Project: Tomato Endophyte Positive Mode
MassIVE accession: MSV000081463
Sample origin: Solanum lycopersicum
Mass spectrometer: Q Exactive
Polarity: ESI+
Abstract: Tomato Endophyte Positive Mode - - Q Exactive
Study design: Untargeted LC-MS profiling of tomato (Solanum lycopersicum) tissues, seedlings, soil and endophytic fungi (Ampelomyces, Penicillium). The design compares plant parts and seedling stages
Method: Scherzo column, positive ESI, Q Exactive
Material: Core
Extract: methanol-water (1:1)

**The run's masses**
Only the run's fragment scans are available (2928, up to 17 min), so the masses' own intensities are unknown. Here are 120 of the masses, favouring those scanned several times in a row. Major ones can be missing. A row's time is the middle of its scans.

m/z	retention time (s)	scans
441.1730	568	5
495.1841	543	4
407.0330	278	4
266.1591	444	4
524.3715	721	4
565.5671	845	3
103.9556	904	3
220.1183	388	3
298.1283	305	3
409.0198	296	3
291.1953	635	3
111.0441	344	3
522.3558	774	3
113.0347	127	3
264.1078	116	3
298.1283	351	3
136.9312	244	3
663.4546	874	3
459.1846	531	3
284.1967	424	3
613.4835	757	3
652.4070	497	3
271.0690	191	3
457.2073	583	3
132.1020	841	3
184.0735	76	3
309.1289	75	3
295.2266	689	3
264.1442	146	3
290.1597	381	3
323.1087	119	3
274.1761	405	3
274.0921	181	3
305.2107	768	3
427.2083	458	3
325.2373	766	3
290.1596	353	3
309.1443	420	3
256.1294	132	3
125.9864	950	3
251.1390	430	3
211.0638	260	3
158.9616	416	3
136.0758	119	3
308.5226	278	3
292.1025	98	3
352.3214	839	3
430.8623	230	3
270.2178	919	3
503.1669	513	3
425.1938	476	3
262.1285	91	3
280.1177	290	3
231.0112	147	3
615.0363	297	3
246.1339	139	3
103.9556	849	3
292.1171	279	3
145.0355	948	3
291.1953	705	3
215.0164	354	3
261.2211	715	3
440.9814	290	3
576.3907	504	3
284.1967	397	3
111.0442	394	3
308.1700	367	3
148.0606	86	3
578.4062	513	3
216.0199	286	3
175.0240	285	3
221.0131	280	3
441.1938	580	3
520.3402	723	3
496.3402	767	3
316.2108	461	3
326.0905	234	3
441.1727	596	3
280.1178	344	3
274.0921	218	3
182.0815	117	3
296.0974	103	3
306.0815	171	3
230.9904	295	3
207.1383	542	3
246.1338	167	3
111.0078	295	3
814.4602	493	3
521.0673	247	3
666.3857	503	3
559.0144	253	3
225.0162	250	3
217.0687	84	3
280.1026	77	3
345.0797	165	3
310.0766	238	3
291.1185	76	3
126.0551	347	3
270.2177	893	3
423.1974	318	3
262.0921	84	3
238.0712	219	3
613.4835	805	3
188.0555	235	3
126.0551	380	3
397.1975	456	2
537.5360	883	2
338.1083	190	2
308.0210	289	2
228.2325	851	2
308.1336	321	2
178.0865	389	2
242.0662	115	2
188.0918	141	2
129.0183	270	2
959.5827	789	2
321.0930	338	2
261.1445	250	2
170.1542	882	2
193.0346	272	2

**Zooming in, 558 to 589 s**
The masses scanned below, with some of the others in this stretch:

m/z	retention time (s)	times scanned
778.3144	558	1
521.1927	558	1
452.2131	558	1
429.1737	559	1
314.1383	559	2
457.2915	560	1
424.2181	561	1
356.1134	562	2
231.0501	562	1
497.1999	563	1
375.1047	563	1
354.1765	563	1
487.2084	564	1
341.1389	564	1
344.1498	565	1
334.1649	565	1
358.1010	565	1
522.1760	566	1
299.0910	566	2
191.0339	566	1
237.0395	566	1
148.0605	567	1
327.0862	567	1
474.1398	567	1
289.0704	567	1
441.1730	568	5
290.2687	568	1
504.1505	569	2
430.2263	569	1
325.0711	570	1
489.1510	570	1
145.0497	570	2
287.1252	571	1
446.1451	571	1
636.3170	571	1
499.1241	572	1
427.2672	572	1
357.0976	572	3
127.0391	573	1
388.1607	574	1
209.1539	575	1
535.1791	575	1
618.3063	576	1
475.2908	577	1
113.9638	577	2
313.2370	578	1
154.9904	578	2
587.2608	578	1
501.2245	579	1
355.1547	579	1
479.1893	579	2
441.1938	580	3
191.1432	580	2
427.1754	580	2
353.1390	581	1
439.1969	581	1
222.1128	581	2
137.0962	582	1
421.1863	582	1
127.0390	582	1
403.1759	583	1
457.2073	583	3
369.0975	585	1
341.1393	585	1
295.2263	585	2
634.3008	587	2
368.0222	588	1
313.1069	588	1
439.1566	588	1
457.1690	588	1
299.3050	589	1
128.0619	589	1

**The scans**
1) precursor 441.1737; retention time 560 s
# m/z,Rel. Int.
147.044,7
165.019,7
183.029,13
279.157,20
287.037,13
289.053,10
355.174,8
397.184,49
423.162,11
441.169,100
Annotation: Neutral losses: H2O to 423.162, CO2 to 397.184, C3H2O3 to 355.174. Candidate ion formulas, none certain: C19H30NaO10+, score 0.87. Top candidate: [M+Na]+ of C19H30O10. Assuming C19H30NaO10+: assigned product ions: 423.162 C19H28NaO9+, 397.184 C18H30NaO8+, 355.174 C16H28NaO7+, 289.053 C9H14NaO9+, 287.037 C9H12NaO9+, 279.157 C14H24NaO4+, 183.029 C8H7O5+, 165.019 C8H5O4+, 147.044 C9H7O2+.

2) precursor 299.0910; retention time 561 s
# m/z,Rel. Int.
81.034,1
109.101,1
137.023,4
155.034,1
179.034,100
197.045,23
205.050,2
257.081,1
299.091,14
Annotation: Ion formula probably C17H15O5+.
Fragment ions: m/z 299.091 C17H15O5+ (precursor); m/z 197.045 C9H9O5+; m/z 179.034 C9H7O4+

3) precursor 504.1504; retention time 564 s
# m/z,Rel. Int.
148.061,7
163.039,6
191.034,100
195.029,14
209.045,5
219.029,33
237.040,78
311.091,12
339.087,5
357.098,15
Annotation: Ion formula C24H26NO11+; adduct and structure open.
Fragment ions: m/z 357.098 C19H17O7+; m/z 339.087 C19H15O6+; m/z 311.091 C18H15O5+; m/z 237.040 C11H9O6+; m/z 219.029 C11H7O5+; m/z 209.045 C10H9O5+; m/z 195.029 C9H7O5+; m/z 191.034 C10H7O4+; m/z 163.039 C9H7O3+; m/z 148.061 C5H10NO4+

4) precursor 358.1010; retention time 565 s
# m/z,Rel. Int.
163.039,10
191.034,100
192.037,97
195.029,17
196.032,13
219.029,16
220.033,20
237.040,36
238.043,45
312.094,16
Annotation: Ion formula C19H17O7+; adduct and structure open. What was isolated is the M+1 isotope of that ion.

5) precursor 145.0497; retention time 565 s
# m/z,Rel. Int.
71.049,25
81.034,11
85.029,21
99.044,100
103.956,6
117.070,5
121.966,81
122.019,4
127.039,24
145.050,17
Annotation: Ion formula C6H9O4+; adduct and structure open.
Fragment ions: m/z 145.050 C6H9O4+ (precursor); m/z 127.039 C6H7O3+; m/z 99.044 C5H7O2+; m/z 85.029 C4H5O2+; m/z 81.034 C5H5O+; m/z 71.049 C4H7O+

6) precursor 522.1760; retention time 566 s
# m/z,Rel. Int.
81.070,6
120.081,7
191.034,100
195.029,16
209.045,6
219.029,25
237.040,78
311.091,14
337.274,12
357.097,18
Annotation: Candidate ion formulas, none certain: C28H28NO9+, score 0.62. Assuming C28H28NO9+: peaks explained: 357.097 C19H17O7+, 311.091 C18H15O5+, 237.040 C11H9O6+, 219.029 C11H7O5+, 209.045 C10H9O5+, 195.029 C9H7O5+, 191.034 C10H7O4+, 120.081 C8H10N+, 81.070 C6H9+.

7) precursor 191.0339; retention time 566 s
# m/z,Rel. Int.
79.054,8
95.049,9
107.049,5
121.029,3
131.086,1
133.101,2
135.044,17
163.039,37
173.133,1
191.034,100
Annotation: Ion formula C10H7O4+; adduct and structure open.
Fragment ions: m/z 191.034 C10H7O4+ (precursor); m/z 163.039 C9H7O3+; m/z 135.044 C8H7O2+; m/z 121.029 C7H5O2+; m/z 107.049 C7H7O+

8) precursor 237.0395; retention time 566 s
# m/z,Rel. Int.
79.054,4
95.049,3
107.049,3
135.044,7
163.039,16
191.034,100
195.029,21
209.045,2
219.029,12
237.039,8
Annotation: Ion formula C11H9O6+; adduct and structure open.
Fragment ions: m/z 237.039 C11H9O6+ (precursor); m/z 219.029 C11H7O5+; m/z 195.029 C9H7O5+; m/z 191.034 C10H7O4+; m/z 163.039 C9H7O3+; m/z 135.044 C8H7O2+

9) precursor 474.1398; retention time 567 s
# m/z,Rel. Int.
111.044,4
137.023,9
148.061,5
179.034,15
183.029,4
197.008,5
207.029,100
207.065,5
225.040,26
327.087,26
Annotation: Ion formula probably C23H24NO10+.
Fragment ions: m/z 327.087 C18H15O6+; m/z 225.040 C10H9O6+; m/z 207.065 C11H11O4+; m/z 207.029 C10H7O5+; m/z 197.008 C8H5O6+; m/z 183.029 C8H7O5+; m/z 179.034 C9H7O4+; m/z 148.061 C5H10NO4+; m/z 137.023 C7H5O3+; m/z 111.044 C6H7O2+

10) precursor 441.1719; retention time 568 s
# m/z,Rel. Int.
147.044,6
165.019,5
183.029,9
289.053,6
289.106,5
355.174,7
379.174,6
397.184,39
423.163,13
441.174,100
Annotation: Ion C19H30NaO10+, likely [M+Na]+ of C19H30O10; structure open.
Structure candidates for C19H30O10 [M+Na]+, most likely first: 0.12 CC(C)C1=CC(OC2OC(COC(=O)CC(=O)O)C(O)C(O)C2O)C(C)(O)CC1; 0.08 C=CC(C)(O)CCC=C(C)COC1OC(COC(=O)CC(=O)O)C(O)C(O)C1O (in silico); 0.80 not listed
Fragment ions: m/z 441.174 C19H30NaO10+ (precursor); m/z 423.163 C19H28NaO9+; m/z 397.184 C18H30NaO8+; m/z 379.174 C18H28NaO7+; m/z 355.174 C16H28NaO7+; m/z 289.106 C14H18NaO5+; m/z 289.053 C9H14NaO9+; m/z 183.029 C8H7O5+; m/z 165.019 C8H5O4+; m/z 147.044 C9H7O2+

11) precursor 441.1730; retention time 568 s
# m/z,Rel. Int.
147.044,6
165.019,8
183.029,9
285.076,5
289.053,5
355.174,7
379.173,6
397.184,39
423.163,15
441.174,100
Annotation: Ion C19H30NaO10+, likely [M+Na]+ of C19H30O10; structure open.
Structure candidates for C19H30O10 [M+Na]+, most likely first: 0.12 CC(C)C1=CC(OC2OC(COC(=O)CC(=O)O)C(O)C(O)C2O)C(C)(O)CC1; 0.08 C=CC(C)(O)CCC=C(C)COC1OC(COC(=O)CC(=O)O)C(O)C(O)C1O (in silico); 0.80 not listed
Fragment ions: m/z 441.174 C19H30NaO10+ (precursor); m/z 423.163 C19H28NaO9+; m/z 397.184 C18H30NaO8+; m/z 379.173 C18H28NaO7+; m/z 355.174 C16H28NaO7+; m/z 289.053 C9H14NaO9+; m/z 285.076 C16H13O5+; m/z 183.029 C8H7O5+; m/z 165.019 C8H5O4+; m/z 147.044 C9H7O2+

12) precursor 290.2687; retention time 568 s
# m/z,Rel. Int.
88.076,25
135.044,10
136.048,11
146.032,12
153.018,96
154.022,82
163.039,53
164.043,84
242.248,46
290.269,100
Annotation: Ion formula probably C16H36NO3+. This scan alone may not settle the call. Much of the strong signal is not assigned to this ion.

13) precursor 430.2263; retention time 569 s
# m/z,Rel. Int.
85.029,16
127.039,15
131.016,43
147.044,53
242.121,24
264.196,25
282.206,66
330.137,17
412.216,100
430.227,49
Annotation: Ion C21H36NO6S+, likely [M+H]+ of C21H35NO6S; structure open.
Fragment ions: m/z 430.227 C21H36NO6S+ (precursor); m/z 412.216 C21H34NO5S+; m/z 330.137 C15H24NO5S+; m/z 282.206 C16H28NO3+; m/z 264.196 C16H26NO2+; m/z 242.121 C12H20NO2S+; m/z 147.044 C9H7O2+; m/z 131.016 C5H7O2S+; m/z 127.039 C6H7O3+; m/z 85.029 C4H5O2+

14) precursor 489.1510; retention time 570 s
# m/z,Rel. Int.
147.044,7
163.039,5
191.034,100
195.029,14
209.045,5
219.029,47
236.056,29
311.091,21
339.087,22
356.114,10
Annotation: Candidate ion formulas, none certain: C23H25N2O10+, score 0.57. Top candidate: [M+H]+ of C23H24N2O10. Assuming C23H25N2O10+: fragments: 356.114 C19H18NO6+, 339.087 C19H15O6+, 311.091 C18H15O5+, 236.056 C11H10NO5+, 219.029 C11H7O5+, 209.045 C10H9O5+, 195.029 C9H7O5+, 191.034 C10H7O4+, 163.039 C9H7O3+, 147.044 C9H7O2+.

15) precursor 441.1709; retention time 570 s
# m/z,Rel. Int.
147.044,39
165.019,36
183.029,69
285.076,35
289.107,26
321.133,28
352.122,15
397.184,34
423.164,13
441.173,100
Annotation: No annotation.

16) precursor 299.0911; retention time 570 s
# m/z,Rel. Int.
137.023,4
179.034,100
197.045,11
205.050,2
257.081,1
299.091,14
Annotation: Ion formula probably C17H15O5+.
Fragment ions: m/z 299.091 C17H15O5+ (precursor); m/z 197.045 C9H9O5+; m/z 179.034 C9H7O4+

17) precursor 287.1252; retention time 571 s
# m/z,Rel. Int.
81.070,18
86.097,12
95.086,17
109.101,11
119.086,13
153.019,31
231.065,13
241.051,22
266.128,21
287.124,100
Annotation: Reads as calcium adduct ion (CaC9H24N2O4Na+).

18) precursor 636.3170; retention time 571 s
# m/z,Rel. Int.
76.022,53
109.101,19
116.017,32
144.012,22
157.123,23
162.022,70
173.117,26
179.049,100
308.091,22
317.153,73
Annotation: Ion C28H50N3O11S+, likely [M+H]+ of C28H49N3O11S; structure open. Class: Carboxylic acids and derivatives.
Fragment ions: m/z 173.117 C9H17O3+; m/z 162.022 C5H8NO3S+; m/z 157.123 C9H17O2+; m/z 144.012 C5H6NO2S+; m/z 116.017 C4H6NOS+; m/z 109.101 C8H13+; m/z 76.022 C2H6NS+

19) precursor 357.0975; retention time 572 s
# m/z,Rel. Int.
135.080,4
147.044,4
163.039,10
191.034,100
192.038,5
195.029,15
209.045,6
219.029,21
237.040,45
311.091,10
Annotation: Ion formula C19H17O7+; adduct and structure open.
Fragment ions: m/z 311.091 C18H15O5+; m/z 237.040 C11H9O6+; m/z 219.029 C11H7O5+; m/z 209.045 C10H9O5+; m/z 195.029 C9H7O5+; m/z 191.034 C10H7O4+; m/z 163.039 C9H7O3+; m/z 135.080 C9H11O+

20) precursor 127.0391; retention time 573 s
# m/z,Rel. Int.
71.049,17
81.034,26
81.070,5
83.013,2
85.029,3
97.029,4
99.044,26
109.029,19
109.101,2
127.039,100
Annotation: Ion formula C6H7O3+; adduct and structure open.
Fragment ions: m/z 127.039 C6H7O3+ (precursor); m/z 109.029 C6H5O2+; m/z 99.044 C5H7O2+; m/z 97.029 C5H5O2+; m/z 85.029 C4H5O2+; m/z 83.013 C4H3O2+; m/z 81.034 C5H5O+; m/z 71.049 C4H7O+

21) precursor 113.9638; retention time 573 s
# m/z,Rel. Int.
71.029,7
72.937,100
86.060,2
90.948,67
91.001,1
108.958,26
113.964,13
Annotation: Reads as iron adduct ion (FeC2H4NO+).

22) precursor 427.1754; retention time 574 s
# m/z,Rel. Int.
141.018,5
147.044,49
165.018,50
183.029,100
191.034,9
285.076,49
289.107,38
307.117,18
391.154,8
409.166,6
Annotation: Ion C24H27O7+, likely [M+H]+ of C24H26O7; structure open. Class: Flavonoids.
Fragment ions: m/z 409.166 C24H25O6+; m/z 391.154 C24H23O5+; m/z 307.117 C16H19O6+; m/z 289.107 C16H17O5+; m/z 285.076 C16H13O5+; m/z 191.034 C10H7O4+; m/z 183.029 C8H7O5+; m/z 165.018 C8H5O4+; m/z 147.044 C9H7O2+; m/z 141.018 C6H5O4+

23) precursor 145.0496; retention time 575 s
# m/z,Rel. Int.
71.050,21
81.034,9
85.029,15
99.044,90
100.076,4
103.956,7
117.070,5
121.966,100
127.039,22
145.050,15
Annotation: Ion formula C6H9O4+; adduct and structure open.
Fragment ions: m/z 145.050 C6H9O4+ (precursor); m/z 127.039 C6H7O3+; m/z 99.044 C5H7O2+; m/z 85.029 C4H5O2+; m/z 81.034 C5H5O+; m/z 71.050 C4H7O+

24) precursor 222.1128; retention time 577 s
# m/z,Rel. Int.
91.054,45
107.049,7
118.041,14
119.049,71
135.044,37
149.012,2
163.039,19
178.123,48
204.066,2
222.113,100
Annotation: Ion formula C12H16NO3+; adduct and structure open.
Fragment ions: m/z 222.113 C12H16NO3+ (precursor); m/z 178.123 C11H16NO+; m/z 163.039 C9H7O3+; m/z 135.044 C8H7O2+; m/z 119.049 C8H7O+; m/z 118.041 C8H6O+•; m/z 107.049 C7H7O+; m/z 91.054 C7H7+

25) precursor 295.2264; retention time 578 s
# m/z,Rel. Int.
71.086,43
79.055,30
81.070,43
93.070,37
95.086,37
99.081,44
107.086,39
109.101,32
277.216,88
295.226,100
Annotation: Ion formula C18H31O3+; adduct and structure open. Class: Fatty Acyls.
Fragment ions: m/z 295.226 C18H31O3+ (precursor); m/z 277.216 C18H29O2+; m/z 109.101 C8H13+; m/z 107.086 C8H11+; m/z 99.081 C6H11O+; m/z 95.086 C7H11+; m/z 93.070 C7H9+; m/z 81.070 C6H9+; m/z 79.055 C6H7+; m/z 71.086 C5H11+

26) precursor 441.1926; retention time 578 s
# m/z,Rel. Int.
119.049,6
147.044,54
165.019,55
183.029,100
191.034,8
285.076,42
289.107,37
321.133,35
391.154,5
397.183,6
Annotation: Candidate ion formulas, none certain: C25H29O7+, score 0.36.

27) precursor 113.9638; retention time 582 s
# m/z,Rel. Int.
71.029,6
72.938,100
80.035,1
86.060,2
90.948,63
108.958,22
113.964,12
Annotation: Reads as iron adduct ion (FeC2H4NO+).

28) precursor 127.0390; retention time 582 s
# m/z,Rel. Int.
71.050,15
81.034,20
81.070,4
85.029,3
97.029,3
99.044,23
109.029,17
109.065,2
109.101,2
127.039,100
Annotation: Level 3: related to the [M+H]+ ion of patulin, O=C1C=C2C(=CCOC2O)O1, with -CO (-27.9949 Da). Formula C6H6O3, [M+H]+. The link is tentative.
Fragment ions: m/z 127.039 C6H7O3+ (precursor); m/z 109.029 C6H5O2+; m/z 99.044 C5H7O2+; m/z 85.029 C4H5O2+; m/z 81.034 C5H5O+; m/z 71.050 C4H7O+

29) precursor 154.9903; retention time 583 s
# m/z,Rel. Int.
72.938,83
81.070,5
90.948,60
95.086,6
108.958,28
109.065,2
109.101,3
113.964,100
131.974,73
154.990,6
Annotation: Likely inorganic or metal-containing ion.

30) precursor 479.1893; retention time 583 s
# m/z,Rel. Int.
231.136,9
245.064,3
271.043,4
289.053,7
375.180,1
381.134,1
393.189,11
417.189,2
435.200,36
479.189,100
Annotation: Ion C22H32NaO10+, likely [M+Na]+ of C22H32O10; structure open.
Structure candidates for C22H32O10 [M+Na]+, most likely first: 0.16 CC1=CC(=O)CC(C)(C)C1C=CC(C)OC1OC(COC(=O)CC(=O)O)C(O)C(O)C1O (in silico); 0.84 not listed
Fragment ions: m/z 479.189 C22H32NaO10+ (precursor); m/z 435.200 C21H32NaO8+; m/z 417.189 C21H30NaO7+; m/z 393.189 C19H30NaO7+; m/z 289.053 C9H14NaO9+; m/z 271.043 C9H12NaO8+; m/z 245.064 C8H14NaO7+; m/z 231.136 C13H20NaO2+

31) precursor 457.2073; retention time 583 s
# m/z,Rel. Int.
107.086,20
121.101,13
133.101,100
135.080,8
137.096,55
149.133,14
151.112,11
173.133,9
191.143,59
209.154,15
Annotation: Comes out with scan 30, and the two masses fit one molecule, C22H32O10, as [M+Na]+ there and [M+H]+ here. So this ion is probably C22H33O10+.
Structure candidates for C22H32O10 [M+H]+, most likely first: 0.19 CC1=CC(=O)CC(C)(C)C1C=CC(C)OC1OC(COC(=O)CC(=O)O)C(O)C(O)C1O (in silico); 0.81 not listed
Fragment ions: m/z 209.154 C13H21O2+; m/z 191.143 C13H19O+; m/z 173.133 C13H17+; m/z 151.112 C10H15O+; m/z 149.133 C11H17+; m/z 137.096 C9H13O+; m/z 135.080 C9H11O+; m/z 133.101 C10H13+; m/z 121.101 C9H13+; m/z 107.086 C8H11+

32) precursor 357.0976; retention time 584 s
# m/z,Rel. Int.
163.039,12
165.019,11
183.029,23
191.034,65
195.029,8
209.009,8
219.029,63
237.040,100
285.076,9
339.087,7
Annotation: Ion formula C19H17O7+; adduct and structure open.
Fragment ions: m/z 339.087 C19H15O6+; m/z 285.076 C16H13O5+; m/z 237.040 C11H9O6+; m/z 219.029 C11H7O5+; m/z 209.009 C9H5O6+; m/z 195.029 C9H7O5+; m/z 191.034 C10H7O4+; m/z 183.029 C8H7O5+; m/z 165.019 C8H5O4+; m/z 163.039 C9H7O3+

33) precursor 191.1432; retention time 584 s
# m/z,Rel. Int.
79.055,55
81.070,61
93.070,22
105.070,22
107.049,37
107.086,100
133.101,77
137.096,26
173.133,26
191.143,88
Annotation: Ion formula C13H19O+; adduct and structure open.
Fragment ions: m/z 191.143 C13H19O+ (precursor); m/z 173.133 C13H17+; m/z 137.096 C9H13O+; m/z 133.101 C10H13+; m/z 107.086 C8H11+; m/z 107.049 C7H7O+; m/z 105.070 C8H9+; m/z 93.070 C7H9+; m/z 81.070 C6H9+; m/z 79.055 C6H7+

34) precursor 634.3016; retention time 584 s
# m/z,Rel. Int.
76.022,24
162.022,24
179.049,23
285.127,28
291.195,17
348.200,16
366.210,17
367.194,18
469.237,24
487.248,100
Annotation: Ion C28H48N3O11S+, likely [M+H]+ of C28H47N3O11S; structure open.
Structure candidates for C28H47N3O11S [M+H]+, most likely first: 0.15 CCCCCC(O)C=CC1C(SCC(NC(=O)CCC(N)C(=O)O)C(=O)NCC(=O)O)CC(O)C1CC(O)CCC(=O)O (in silico); 0.85 not listed
Fragment ions: m/z 487.248 C23H39N2O7S+; m/z 469.237 C23H37N2O6S+; m/z 367.194 C20H31O4S+; m/z 366.210 C20H32NO3S+; m/z 348.200 C20H30NO2S+; m/z 291.195 C18H27O3+; m/z 162.022 C5H8NO3S+; m/z 76.022 C2H6NS+

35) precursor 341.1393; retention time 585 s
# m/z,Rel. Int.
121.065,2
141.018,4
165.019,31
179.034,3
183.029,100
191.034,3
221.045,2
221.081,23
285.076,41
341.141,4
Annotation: Likely 6-Prenylnaringenin, CC(C)=CCc1c(O)cc2c(c1O)C(=O)CC(c1ccc(O)cc1)O2 or a close isomer (C20H20O5, [M+H]+). Class: Flavonoids.
Fragment ions: m/z 341.141 C20H21O5+ (precursor); m/z 285.076 C16H13O5+; m/z 221.081 C12H13O4+; m/z 183.029 C8H7O5+; m/z 165.019 C8H5O4+; m/z 141.018 C6H5O4+

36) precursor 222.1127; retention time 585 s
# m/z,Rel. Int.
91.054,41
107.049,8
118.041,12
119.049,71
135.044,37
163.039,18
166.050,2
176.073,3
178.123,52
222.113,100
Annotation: Ion formula C12H16NO3+; adduct and structure open.
Fragment ions: m/z 222.113 C12H16NO3+ (precursor); m/z 178.123 C11H16NO+; m/z 163.039 C9H7O3+; m/z 135.044 C8H7O2+; m/z 119.049 C8H7O+; m/z 118.041 C8H6O+•; m/z 107.049 C7H7O+; m/z 91.054 C7H7+

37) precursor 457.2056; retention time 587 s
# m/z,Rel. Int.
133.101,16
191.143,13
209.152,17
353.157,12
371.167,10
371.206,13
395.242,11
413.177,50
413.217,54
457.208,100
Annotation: Comes out with scan 30, and the two masses fit one molecule, C22H32O10, as [M+Na]+ there and [M+H]+ here. The ion is then C22H33O10+.

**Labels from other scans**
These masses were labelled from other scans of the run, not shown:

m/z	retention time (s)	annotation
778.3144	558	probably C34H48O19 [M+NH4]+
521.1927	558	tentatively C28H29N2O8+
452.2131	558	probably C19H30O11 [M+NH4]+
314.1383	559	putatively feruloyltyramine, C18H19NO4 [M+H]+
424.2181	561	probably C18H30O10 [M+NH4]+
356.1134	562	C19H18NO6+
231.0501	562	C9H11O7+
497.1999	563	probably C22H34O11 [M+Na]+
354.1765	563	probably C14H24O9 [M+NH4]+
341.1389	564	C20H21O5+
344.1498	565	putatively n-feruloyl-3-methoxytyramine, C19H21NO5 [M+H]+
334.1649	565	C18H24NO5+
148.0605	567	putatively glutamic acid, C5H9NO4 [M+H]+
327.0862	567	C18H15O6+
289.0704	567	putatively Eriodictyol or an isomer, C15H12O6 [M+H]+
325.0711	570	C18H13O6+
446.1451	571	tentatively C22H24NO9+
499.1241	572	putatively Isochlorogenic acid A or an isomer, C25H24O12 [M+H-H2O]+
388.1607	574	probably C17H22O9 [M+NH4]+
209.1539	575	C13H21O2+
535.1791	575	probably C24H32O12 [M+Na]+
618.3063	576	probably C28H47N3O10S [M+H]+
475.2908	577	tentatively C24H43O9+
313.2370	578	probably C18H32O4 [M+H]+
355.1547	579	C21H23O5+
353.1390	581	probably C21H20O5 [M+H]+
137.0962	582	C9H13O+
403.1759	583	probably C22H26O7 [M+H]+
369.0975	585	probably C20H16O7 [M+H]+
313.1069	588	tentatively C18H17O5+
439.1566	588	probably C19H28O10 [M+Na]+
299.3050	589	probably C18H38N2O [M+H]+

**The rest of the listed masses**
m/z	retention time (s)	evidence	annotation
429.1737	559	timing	probably [M+Na]+ of the molecule that gives 424.2181 (C18H30O10)
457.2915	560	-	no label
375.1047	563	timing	probably [M+K]+ of the molecule that gives 354.1765 (C14H24O9)
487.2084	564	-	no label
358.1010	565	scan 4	perhaps an isotope peak of C19H17O7+
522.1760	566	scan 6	no label
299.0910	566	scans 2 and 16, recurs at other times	tentatively C17H15O5+ (perhaps background, or a peak's tail)
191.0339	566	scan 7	C10H7O4+
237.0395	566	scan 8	C11H9O6+
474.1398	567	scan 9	tentatively C23H24NO10+
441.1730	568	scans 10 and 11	probably C19H30O10 [M+Na]+
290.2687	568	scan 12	tentatively C16H36NO3+ (the spectrum may be mixed)
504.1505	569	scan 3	C24H26NO11+
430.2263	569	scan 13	probably C21H35NO6S [M+H]+
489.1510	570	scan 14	no label
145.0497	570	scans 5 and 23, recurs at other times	C6H9O4+ (perhaps background, or a peak's tail)
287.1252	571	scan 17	probably a calcium adduct ion
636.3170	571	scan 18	probably C28H49N3O11S [M+H]+
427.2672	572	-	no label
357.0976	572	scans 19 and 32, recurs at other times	C19H17O7+ (perhaps background, or a peak's tail)
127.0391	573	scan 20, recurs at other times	C6H7O3+ (perhaps background, or a peak's tail)
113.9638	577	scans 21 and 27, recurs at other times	probably an iron adduct ion (perhaps background, or a peak's tail)
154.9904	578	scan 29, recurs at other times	probably an inorganic or metal-containing ion (perhaps background, or a peak's tail)
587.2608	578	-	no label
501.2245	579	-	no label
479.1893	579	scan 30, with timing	probably [M+Na]+ of the molecule that gives 457.2073 (C22H32O10)
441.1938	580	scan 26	no label
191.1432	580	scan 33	C13H19O+
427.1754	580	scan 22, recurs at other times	probably C24H26O7 [M+H]+ (perhaps background, or a peak's tail)
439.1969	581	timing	probably [M+H-H2O]+ of the molecule that gives 457.2073 (C22H32O10)
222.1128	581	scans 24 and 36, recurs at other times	C12H16NO3+ (perhaps background, or a peak's tail)
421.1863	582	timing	probably [M+H-2H2O]+ of the molecule that gives 457.2073 (C22H32O10)
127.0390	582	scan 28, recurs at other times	probably C6H6O3 [M+H]+ (perhaps background, or a peak's tail)
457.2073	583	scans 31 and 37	probably C22H32O10 [M+H]+
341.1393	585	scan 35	likely 6-Prenylnaringenin or an isomer, C20H20O5 [M+H]+
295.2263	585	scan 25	C18H31O3+
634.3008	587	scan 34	probably C28H47N3O11S [M+H]+
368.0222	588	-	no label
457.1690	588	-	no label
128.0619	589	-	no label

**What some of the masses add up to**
- At 561 s, 2 masses probably come from one molecule, C18H30O10: 424.2181 [M+NH4]+ and 429.1737 [M+Na]+.
- At 563 s, 2 masses probably come from one molecule, C14H24O9: 354.1765 [M+NH4]+ and 375.1047 [M+K]+.
- At 583 s, 4 masses probably come from one molecule, C22H32O10: 457.2073 [M+H]+, 479.1893 [M+Na]+, 439.1969 [M+H-H2O]+ and 421.1863 [M+H-2H2O]+.